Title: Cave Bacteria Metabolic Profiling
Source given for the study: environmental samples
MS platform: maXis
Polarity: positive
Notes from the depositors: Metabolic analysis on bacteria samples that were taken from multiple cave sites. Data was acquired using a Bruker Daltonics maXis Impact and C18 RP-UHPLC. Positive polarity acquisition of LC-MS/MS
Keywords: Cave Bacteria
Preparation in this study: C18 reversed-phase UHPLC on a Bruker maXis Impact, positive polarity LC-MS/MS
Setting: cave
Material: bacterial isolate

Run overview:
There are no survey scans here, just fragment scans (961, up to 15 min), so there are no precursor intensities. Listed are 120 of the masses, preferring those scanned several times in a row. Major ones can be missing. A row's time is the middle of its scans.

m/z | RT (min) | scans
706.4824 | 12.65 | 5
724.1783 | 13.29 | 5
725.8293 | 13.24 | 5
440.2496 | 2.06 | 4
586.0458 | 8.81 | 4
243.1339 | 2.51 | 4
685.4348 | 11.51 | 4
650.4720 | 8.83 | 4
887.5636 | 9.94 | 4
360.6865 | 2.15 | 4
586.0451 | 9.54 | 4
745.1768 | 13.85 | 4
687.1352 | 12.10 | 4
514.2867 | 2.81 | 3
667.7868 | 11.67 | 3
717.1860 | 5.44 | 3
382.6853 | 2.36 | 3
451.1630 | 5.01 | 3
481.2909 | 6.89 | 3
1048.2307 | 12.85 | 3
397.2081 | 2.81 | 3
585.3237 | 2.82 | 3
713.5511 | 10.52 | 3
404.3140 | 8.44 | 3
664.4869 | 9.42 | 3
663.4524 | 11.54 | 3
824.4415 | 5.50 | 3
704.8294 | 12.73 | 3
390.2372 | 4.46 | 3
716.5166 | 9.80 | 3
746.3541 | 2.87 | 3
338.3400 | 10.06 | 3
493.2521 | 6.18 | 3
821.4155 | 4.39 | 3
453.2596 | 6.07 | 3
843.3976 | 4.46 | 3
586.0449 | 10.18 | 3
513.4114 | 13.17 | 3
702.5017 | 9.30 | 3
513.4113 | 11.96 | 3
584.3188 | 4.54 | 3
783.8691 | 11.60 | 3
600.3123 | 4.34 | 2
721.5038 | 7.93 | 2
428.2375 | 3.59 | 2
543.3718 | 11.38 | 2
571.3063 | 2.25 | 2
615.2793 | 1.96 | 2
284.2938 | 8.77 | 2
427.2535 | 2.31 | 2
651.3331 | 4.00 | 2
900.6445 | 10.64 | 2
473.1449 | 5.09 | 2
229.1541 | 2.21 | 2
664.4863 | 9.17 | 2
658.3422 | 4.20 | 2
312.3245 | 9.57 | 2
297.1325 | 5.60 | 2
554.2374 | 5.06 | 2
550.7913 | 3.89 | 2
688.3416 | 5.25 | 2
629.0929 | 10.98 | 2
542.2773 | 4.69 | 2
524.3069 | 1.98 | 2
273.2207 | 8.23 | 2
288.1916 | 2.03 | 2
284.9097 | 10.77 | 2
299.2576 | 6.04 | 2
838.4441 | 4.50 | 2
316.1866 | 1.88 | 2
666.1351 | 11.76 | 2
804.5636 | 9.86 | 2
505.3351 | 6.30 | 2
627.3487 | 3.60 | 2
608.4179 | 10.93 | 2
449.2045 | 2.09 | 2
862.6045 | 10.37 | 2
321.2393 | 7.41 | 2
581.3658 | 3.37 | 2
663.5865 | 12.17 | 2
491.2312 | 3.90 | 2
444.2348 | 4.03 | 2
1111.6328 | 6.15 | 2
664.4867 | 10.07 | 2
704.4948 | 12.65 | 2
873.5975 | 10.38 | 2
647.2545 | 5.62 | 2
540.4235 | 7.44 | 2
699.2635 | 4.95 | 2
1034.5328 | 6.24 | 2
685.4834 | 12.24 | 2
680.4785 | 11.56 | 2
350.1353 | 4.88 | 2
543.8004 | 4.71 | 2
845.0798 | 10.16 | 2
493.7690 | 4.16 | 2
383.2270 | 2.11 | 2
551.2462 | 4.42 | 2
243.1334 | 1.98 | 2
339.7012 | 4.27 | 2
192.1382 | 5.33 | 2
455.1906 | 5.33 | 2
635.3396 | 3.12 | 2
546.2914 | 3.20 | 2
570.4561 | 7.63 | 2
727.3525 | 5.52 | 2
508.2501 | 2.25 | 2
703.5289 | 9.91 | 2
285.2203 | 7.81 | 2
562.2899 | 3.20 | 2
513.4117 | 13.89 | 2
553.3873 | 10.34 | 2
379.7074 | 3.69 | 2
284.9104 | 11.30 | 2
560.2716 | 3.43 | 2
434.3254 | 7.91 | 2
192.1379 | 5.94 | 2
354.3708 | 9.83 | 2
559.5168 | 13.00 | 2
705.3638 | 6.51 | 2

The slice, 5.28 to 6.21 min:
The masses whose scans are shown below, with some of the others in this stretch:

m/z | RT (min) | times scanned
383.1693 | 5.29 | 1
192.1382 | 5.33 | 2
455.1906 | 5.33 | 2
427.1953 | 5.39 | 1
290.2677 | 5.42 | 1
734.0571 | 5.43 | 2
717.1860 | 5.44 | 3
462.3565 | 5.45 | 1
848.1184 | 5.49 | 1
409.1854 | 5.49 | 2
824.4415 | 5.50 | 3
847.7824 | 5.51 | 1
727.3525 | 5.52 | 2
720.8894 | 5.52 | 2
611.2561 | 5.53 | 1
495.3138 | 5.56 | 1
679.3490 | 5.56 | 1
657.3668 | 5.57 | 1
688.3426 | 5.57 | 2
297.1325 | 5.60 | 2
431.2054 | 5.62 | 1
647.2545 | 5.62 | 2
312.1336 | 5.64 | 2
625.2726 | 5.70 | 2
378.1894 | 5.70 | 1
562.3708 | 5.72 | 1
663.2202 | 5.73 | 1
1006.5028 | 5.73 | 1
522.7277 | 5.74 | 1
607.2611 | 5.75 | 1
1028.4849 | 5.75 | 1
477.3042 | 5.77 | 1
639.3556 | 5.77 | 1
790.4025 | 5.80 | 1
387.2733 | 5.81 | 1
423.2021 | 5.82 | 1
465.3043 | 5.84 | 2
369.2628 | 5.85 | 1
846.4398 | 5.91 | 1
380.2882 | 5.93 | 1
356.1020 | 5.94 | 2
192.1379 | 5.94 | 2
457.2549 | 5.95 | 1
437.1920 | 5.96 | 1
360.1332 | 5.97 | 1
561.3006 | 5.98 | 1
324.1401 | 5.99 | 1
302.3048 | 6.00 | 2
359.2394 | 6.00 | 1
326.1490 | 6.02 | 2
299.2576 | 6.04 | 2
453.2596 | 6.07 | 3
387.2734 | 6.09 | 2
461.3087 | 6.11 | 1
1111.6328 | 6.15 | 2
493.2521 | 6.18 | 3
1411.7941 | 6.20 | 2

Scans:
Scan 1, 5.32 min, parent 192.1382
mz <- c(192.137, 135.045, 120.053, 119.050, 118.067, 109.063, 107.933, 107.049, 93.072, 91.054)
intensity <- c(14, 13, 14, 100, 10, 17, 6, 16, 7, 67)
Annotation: The ion is C12H18NO+. A better scan would help confirm this.
Fragment ions: 192.137: C12H18NO+ precursor; 119.050: C8H7O+; 109.063: C7H9O+; 107.049: C7H7O+; 93.072: C7H9+; 91.054: C7H7+

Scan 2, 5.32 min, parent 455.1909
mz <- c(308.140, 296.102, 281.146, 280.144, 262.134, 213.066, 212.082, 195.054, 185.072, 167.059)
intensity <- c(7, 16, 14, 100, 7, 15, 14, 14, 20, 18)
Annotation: Best ion formula, uncertain: C23H27N4O6+.
Fragment ions: 308.140: C18H18N3O2+; 296.102: C16H14N3O3+; 280.144: C17H18N3O+; 262.134: C17H16N3+; 213.066: C12H9N2O2+; 212.082: C12H10N3O+; 195.054: C12H7N2O+; 185.072: C11H9N2O+; 167.059: C11H7N2+

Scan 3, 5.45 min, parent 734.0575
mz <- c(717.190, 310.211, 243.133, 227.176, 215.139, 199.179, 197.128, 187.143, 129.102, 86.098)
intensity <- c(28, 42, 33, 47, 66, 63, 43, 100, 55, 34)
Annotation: By mass alone: 86.098 C5H12N+.

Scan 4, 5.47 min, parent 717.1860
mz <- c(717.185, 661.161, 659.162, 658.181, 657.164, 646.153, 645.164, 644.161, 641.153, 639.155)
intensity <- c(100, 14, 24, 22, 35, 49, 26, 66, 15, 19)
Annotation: Mass differences fit C2H4O2 to 657.164.

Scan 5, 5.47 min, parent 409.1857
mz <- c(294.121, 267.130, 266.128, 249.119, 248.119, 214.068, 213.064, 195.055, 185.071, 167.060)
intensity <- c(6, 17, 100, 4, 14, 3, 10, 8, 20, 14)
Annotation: [M+H]+ of C22H24N4O4; a weak lead is CC(C)C(NC(=O)c1cc2c(cn1)[nH]c1ccccc12)C(=O)N1CCCC1C(=O)O or something close to it.
Fragment ions: 294.121: C17H16N3O2+; 266.128: C16H16N3O+; 248.119: C16H14N3+; 195.055: C12H7N2O+; 185.071: C11H9N2O+; 167.060: C11H7N2+

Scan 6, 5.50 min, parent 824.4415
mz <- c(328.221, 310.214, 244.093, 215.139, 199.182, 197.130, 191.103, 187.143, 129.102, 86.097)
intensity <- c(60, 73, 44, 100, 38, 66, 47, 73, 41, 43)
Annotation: By mass alone: 86.097 C5H12N+.

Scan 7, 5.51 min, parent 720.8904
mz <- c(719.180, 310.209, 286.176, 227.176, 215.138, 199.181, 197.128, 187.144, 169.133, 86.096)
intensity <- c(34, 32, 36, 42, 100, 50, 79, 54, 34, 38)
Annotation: By mass alone: 86.096 C5H12N+.

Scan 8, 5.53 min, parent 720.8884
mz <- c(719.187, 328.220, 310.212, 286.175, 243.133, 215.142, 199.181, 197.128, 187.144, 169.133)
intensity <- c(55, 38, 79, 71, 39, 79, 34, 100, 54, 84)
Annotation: Unassigned.

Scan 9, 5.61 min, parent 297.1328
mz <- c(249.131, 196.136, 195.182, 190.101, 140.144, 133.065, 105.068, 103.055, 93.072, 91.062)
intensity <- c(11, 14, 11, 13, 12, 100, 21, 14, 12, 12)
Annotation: Mass differences fit CH4S to 249.131. By mass alone: 93.072 C7H9+.

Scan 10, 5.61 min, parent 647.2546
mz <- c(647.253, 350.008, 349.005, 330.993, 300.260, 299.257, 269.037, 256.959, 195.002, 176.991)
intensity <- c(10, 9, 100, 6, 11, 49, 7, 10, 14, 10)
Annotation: Ion C24H50NaO14P2+, likely [M+Na]+ of C24H50O14P2; structure open.

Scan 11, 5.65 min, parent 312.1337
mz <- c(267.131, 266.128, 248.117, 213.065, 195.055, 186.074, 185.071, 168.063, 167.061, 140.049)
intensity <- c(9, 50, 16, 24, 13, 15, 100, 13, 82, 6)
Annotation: Tentatively CC(C)C(NC(=O)c1cc2c(cn1)[nH]c1ccccc12)C(=O)O (C17H17N3O3, [M+H]+).
Possible structures for C17H17N3O3 [M+H]+ (probability): CC(C)C(NC(=O)c1cc2c(cn1)[nH]c1ccccc12)C(=O)O 0.58; CC(C)C(NC(=O)c1nccc2c1[nH]c1ccccc12)C(=O)O (in silico) 0.05; something else 0.37
Fragment ions: 266.128: C16H16N3O+; 248.117: C16H14N3+; 213.065: C12H9N2O2+; 195.055: C12H7N2O+; 185.071: C11H9N2O+; 167.061: C11H7N2+; 140.049: C10H6N+

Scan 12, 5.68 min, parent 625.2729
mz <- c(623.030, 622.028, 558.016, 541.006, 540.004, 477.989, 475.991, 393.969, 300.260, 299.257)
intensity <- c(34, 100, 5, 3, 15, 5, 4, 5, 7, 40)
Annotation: Appears at about the same time as scan 10, and together they fit one molecule, C24H50O14P2, as [M+Na]+ there and [M+H]+ here. The ion is then C24H51O14P2+.

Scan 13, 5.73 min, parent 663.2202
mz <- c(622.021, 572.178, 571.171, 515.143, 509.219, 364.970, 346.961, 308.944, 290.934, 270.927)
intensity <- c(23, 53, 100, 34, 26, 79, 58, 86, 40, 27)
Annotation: No annotation.

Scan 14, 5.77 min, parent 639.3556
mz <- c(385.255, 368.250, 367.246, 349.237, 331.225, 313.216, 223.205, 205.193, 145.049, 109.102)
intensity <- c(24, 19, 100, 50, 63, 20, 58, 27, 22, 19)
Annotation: By mass alone: 109.102 C8H13+.

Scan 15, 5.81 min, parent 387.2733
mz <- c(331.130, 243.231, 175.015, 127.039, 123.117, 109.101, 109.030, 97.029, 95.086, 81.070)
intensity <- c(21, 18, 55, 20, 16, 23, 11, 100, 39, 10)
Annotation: The ion is C21H39O6+.
Fragment ions: 243.231: C15H31O2+; 127.039: C6H7O3+; 123.117: C9H15+; 109.101: C8H13+; 109.030: C6H5O2+; 97.029: C5H5O2+; 95.086: C7H11+; 81.070: C6H9+

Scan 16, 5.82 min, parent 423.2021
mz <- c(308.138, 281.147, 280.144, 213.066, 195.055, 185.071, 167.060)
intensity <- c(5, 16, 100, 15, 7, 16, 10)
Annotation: [M+H]+ of C23H26N4O4; a weak lead is CC(C)CC(NC(=O)c1cc2c(cn1)[nH]c1ccccc12)C(=O)N1CCCC1C(=O)O or something close to it. Class: Carboxylic acids and derivatives.
Fragment ions: 308.138: C18H18N3O2+; 280.144: C17H18N3O+; 213.066: C12H9N2O2+; 195.055: C12H7N2O+; 185.071: C11H9N2O+; 167.060: C11H7N2+

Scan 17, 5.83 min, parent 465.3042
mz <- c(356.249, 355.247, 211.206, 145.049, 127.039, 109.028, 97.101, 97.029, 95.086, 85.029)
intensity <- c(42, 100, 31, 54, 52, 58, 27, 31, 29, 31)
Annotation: Best ion formula, uncertain: C23H45O9+.
Fragment ions: 355.247: C20H35O5+; 211.206: C14H27O+; 145.049: C6H9O4+; 127.039: C6H7O3+; 109.028: C6H5O2+; 97.101: C7H13+; 97.029: C5H5O2+; 95.086: C7H11+; 85.029: C4H5O2+

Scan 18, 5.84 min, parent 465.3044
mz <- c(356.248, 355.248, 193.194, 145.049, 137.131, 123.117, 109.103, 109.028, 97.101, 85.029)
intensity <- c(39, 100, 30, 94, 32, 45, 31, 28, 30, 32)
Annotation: Best ion formula, uncertain: C23H45O9+.
Fragment ions: 355.248: C20H35O5+; 193.194: C14H25+; 145.049: C6H9O4+; 137.131: C10H17+; 123.117: C9H15+; 109.103: C8H13+; 109.028: C6H5O2+; 97.101: C7H13+; 85.029: C4H5O2+

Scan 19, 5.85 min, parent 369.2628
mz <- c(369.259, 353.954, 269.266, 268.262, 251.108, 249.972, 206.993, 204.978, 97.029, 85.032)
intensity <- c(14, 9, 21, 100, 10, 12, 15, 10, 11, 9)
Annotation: Best ion formula, uncertain: C21H37O5+. This ion alone may not settle the call. Much of the strong signal is not assigned to this ion.

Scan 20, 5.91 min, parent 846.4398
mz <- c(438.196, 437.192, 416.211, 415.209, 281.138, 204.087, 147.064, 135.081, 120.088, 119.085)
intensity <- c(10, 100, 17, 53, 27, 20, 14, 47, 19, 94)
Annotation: Best ion formula, uncertain: C48H64NO12+. This ion alone may not settle the call.
Fragment ions: 281.138: C15H21O5+; 204.087: C8H14NO5+; 147.064: C6H11O4+; 135.081: C9H11O+; 119.085: C9H11+

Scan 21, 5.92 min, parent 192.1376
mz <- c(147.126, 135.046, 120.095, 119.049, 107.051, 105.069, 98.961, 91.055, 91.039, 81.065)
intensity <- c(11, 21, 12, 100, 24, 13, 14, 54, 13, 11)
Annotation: Tentatively DEET, CCN(CC)C(=O)c1cccc(C)c1 (C12H17NO, [M+H]+). Class: Benzene and substituted derivatives.
Possible structures for C12H17NO [M+H]+ (probability): DEET, CCN(CC)C(=O)c1cccc(C)c1 0.57; something else 0.43
Fragment ions: 119.049: C8H7O+; 107.051: C7H7O+; 105.069: C8H9+; 91.055: C7H7+

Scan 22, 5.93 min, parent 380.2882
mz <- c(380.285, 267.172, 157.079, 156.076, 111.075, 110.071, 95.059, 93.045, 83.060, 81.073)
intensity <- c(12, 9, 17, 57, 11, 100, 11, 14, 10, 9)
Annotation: Ion C21H38N3O3+, likely [M+H]+ of C21H37N3O3; structure open. Class: Carboxylic acids and derivatives.
Possible structures for C21H37N3O3 [M+H]+ (probability): His-C15:0, CCCCCCCCCCCCCCC(=O)NC(Cc1ncc[nH]1)C(=O)O 0.14; something else 0.86
Fragment ions: 267.172: C14H23N2O3+; 156.076: C6H10N3O2+; 110.071: C5H8N3+; 95.059: C5H7N2+; 93.045: C5H5N2+; 83.060: C4H7N2+

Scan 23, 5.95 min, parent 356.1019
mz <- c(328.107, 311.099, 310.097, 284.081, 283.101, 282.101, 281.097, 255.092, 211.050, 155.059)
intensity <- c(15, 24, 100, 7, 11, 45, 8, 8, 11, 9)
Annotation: [M+H]+ of C21H13N3O3; a weak lead is Pityriacitrin B, O=C(O)c1cc2c([nH]c3ccccc32)c(C(=O)c2c[nH]c3ccccc23)n1 or something close to it.
Possible structures for C21H13N3O3 [M+H]+ (probability): Pityriacitrin B, O=C(O)c1cc2c([nH]c3ccccc32)c(C(=O)c2c[nH]c3ccccc23)n1 0.43; O=C(O)c1cc2c([nH]c3ccccc32)c(=O)c(-c2c[nH]c3ccccc23)n1 0.10; something else 0.47
Fragment ions: 328.107: C20H14N3O2+; 310.097: C20H12N3O+; 284.081: C18H10N3O+; 282.101: C19H12N3+; 255.092: C18H11N2+; 211.050: C12H7N2O2+; 155.059: C10H7N2+

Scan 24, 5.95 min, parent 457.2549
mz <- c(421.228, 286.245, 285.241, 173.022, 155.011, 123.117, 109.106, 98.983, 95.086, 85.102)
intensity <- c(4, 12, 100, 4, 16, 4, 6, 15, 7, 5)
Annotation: Tentatively the lipid LPG 14:0 (C20H41O9P, [M+H]+).
Fragment ions: 285.241: C17H33O3+; 98.983: H4O4P+; 95.086: C7H11+; 85.102: C6H13+

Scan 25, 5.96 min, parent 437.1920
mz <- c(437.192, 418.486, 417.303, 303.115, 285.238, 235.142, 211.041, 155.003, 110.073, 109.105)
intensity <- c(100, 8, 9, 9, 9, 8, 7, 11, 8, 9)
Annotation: The ion is C24H30NaO6+. This ion alone may not settle the call.

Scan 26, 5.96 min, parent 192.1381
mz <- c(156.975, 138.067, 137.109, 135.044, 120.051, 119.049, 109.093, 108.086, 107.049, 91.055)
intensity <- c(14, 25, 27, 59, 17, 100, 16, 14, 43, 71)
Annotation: The ion is C12H18NO+. Much of the strong signal is not assigned to this ion.

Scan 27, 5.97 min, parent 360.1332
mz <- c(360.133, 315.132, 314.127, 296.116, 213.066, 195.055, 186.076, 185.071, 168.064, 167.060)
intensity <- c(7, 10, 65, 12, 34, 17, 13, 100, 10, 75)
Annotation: Likely O=C(NC(Cc1ccccc1)C(=O)O)c1nccc2c1[nH]c1ccccc12 (C21H17N3O3, [M+H]+). Class: Carboxylic acids and derivatives.
Possible structures for C21H17N3O3 [M+H]+ (probability): O=C(NC(Cc1ccccc1)C(=O)O)c1nccc2c1[nH]c1ccccc12 0.73; O=C(NC(Cc1ccccc1)C(=O)O)c1cc2c(cn1)[nH]c1ccccc12 0.06; something else 0.21
Fragment ions: 360.133: C21H18N3O3+ precursor; 314.127: C20H16N3O+; 296.116: C20H14N3+; 213.066: C12H9N2O2+; 195.055: C12H7N2O+ (*C(=O)c1nccc2c1[nH]c1ccccc12); 185.071: C11H9N2O+; 167.060: C11H7N2+ (*c1nccc2c1[nH]c1ccccc12)

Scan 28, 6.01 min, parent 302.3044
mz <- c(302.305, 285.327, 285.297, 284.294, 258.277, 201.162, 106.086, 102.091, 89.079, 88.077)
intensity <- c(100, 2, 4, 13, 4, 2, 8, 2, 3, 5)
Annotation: The ion is C18H40NO2+.
Possible structures for C18H36O2 [M+NH4]+ (probability): stearic acid, CCCCCCCCCCCCCCCCCC(=O)O 0.25; something else 0.75
Fragment ions: 302.305: C18H40NO2+ precursor; 284.294: C18H38NO+; 258.277: C16H36NO+; 106.086: C4H12NO2+; 102.091: C5H12NO+; 88.077: C4H10NO+

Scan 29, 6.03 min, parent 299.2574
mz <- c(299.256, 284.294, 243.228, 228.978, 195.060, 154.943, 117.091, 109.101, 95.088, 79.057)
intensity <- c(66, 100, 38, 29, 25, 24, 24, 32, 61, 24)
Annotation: Best ion formula, uncertain: C18H35O3+. A better scan would help confirm this. Much of the strong signal is not assigned to this ion.

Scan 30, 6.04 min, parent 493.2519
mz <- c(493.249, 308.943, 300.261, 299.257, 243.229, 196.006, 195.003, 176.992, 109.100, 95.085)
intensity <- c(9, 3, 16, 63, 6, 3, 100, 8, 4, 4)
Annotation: Lipid LPG 15:0 (C21H43O9P, [M+Na]+); chains and positions are not fixed.
Fragment ions: 493.249: C21H43NaO9P+ precursor; 299.257: C18H35O3+; 243.229: C15H31O2+; 195.003: C3H9NaO6P+; 176.992: C3H7NaO5P+; 95.085: C7H11+

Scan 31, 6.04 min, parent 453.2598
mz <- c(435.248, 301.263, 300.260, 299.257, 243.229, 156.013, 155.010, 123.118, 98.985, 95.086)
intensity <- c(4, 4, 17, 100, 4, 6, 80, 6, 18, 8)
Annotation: Best ion formula, uncertain: C21H42O8P+. Class: Glycerophospholipids.
Fragment ions: 435.248: C21H40O7P+; 299.257: C18H35O3+; 243.229: C15H31O2+; 155.010: C3H8O5P+; 123.118: C9H15+; 98.985: H4O4P+; 95.086: C7H11+

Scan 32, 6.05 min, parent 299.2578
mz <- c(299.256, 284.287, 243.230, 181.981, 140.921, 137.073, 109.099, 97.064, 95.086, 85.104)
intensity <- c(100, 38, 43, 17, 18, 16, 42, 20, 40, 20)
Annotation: Best ion formula, uncertain: C18H35O3+. Much of the strong signal is not assigned to this ion.

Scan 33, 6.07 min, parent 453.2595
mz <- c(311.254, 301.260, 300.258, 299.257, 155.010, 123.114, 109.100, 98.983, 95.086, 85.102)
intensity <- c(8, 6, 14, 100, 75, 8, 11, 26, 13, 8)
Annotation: Best ion formula, uncertain: C21H42O8P+. Class: Glycerophospholipids.
Fragment ions: 299.257: C18H35O3+; 155.010: C3H8O5P+; 109.100: C8H13+; 98.983: H4O4P+; 95.086: C7H11+; 85.102: C6H13+

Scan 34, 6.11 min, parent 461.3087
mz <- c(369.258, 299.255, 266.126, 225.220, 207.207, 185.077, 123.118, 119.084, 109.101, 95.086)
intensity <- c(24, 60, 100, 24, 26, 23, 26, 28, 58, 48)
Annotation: Mass differences fit C6H10O5 to 299.255. By mass alone: 123.118 C9H15+.

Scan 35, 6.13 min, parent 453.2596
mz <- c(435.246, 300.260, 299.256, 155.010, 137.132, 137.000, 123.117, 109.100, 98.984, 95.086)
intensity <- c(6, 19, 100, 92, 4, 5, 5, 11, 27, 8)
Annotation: Best ion formula, uncertain: C21H42O8P+. Class: Glycerophospholipids.
Fragment ions: 435.246: C21H40O7P+; 299.256: C18H35O3+; 155.010: C3H8O5P+; 137.000: C3H6O4P+; 123.117: C9H15+; 109.100: C8H13+; 98.984: H4O4P+; 95.086: C7H11+

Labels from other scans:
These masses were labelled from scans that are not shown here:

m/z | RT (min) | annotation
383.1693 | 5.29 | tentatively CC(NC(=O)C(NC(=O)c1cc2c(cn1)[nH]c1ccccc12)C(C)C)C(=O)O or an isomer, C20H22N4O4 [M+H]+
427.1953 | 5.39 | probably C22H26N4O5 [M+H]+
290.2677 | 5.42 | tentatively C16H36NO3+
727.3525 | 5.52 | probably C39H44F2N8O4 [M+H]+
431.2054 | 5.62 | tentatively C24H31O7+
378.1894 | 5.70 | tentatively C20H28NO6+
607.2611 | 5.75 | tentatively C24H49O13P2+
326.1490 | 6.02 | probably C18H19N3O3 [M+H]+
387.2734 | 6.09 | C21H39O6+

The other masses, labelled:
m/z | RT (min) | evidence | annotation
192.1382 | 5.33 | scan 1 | probably C12H18NO+
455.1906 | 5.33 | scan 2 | tentatively C23H27N4O6+
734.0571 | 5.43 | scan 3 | no label
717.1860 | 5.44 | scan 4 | no label
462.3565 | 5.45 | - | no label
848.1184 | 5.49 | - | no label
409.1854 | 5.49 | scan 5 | tentatively CC(C)C(NC(=O)c1cc2c(cn1)[nH]c1ccccc12)C(=O)N1CCCC1C(=O)O or an isomer, C22H24N4O4 [M+H]+
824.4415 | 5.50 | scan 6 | no label
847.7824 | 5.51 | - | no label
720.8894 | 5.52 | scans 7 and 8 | no label
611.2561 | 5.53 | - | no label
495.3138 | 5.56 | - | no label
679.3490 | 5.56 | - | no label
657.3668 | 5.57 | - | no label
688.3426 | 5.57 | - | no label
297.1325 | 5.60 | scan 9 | no label
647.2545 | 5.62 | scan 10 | probably C24H50O14P2 [M+Na]+
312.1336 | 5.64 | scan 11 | tentatively CC(C)C(NC(=O)c1cc2c(cn1)[nH]c1ccccc12)C(=O)O, C17H17N3O3 [M+H]+
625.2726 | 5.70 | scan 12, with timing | probably [M+H]+ of the molecule that gives 647.2545 (C24H50O14P2)
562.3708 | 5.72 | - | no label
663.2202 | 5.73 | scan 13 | no label
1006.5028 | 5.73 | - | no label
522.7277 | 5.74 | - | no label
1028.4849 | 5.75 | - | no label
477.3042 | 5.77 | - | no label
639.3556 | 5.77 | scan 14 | no label
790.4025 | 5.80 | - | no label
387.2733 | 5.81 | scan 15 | C21H39O6+
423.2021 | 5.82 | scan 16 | tentatively CC(C)CC(NC(=O)c1cc2c(cn1)[nH]c1ccccc12)C(=O)N1CCCC1C(=O)O or an isomer, C23H26N4O4 [M+H]+
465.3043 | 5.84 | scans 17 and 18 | tentatively C23H45O9+
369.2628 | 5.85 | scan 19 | tentatively C21H37O5+ (the spectrum may be mixed)
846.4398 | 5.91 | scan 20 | tentatively C48H64NO12+
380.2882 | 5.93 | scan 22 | probably C21H37N3O3 [M+H]+
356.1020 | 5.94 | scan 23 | tentatively Pityriacitrin B or an isomer, C21H13N3O3 [M+H]+
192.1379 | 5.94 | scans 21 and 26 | tentatively DEET, C12H17NO [M+H]+
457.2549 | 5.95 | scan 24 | tentatively LPG 14:0, C20H41O9P [M+H]+
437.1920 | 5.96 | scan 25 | probably C24H30NaO6+
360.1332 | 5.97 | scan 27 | likely O=C(NC(Cc1ccccc1)C(=O)O)c1nccc2c1[nH]c1ccccc12, C21H17N3O3 [M+H]+
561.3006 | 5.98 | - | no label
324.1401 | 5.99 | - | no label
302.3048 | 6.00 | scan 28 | C18H40NO2+
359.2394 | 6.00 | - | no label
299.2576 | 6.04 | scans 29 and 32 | tentatively C18H35O3+ (the spectrum may be mixed)
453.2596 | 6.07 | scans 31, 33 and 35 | tentatively C21H42O8P+
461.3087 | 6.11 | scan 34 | no label
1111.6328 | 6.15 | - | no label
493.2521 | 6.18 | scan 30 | LPG 15:0, C21H43O9P [M+Na]+
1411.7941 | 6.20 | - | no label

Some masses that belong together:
- At 5.62 min, 2 masses probably come from one molecule, C24H50O14P2: 647.2545 [M+Na]+ and 625.2726 [M+H]+.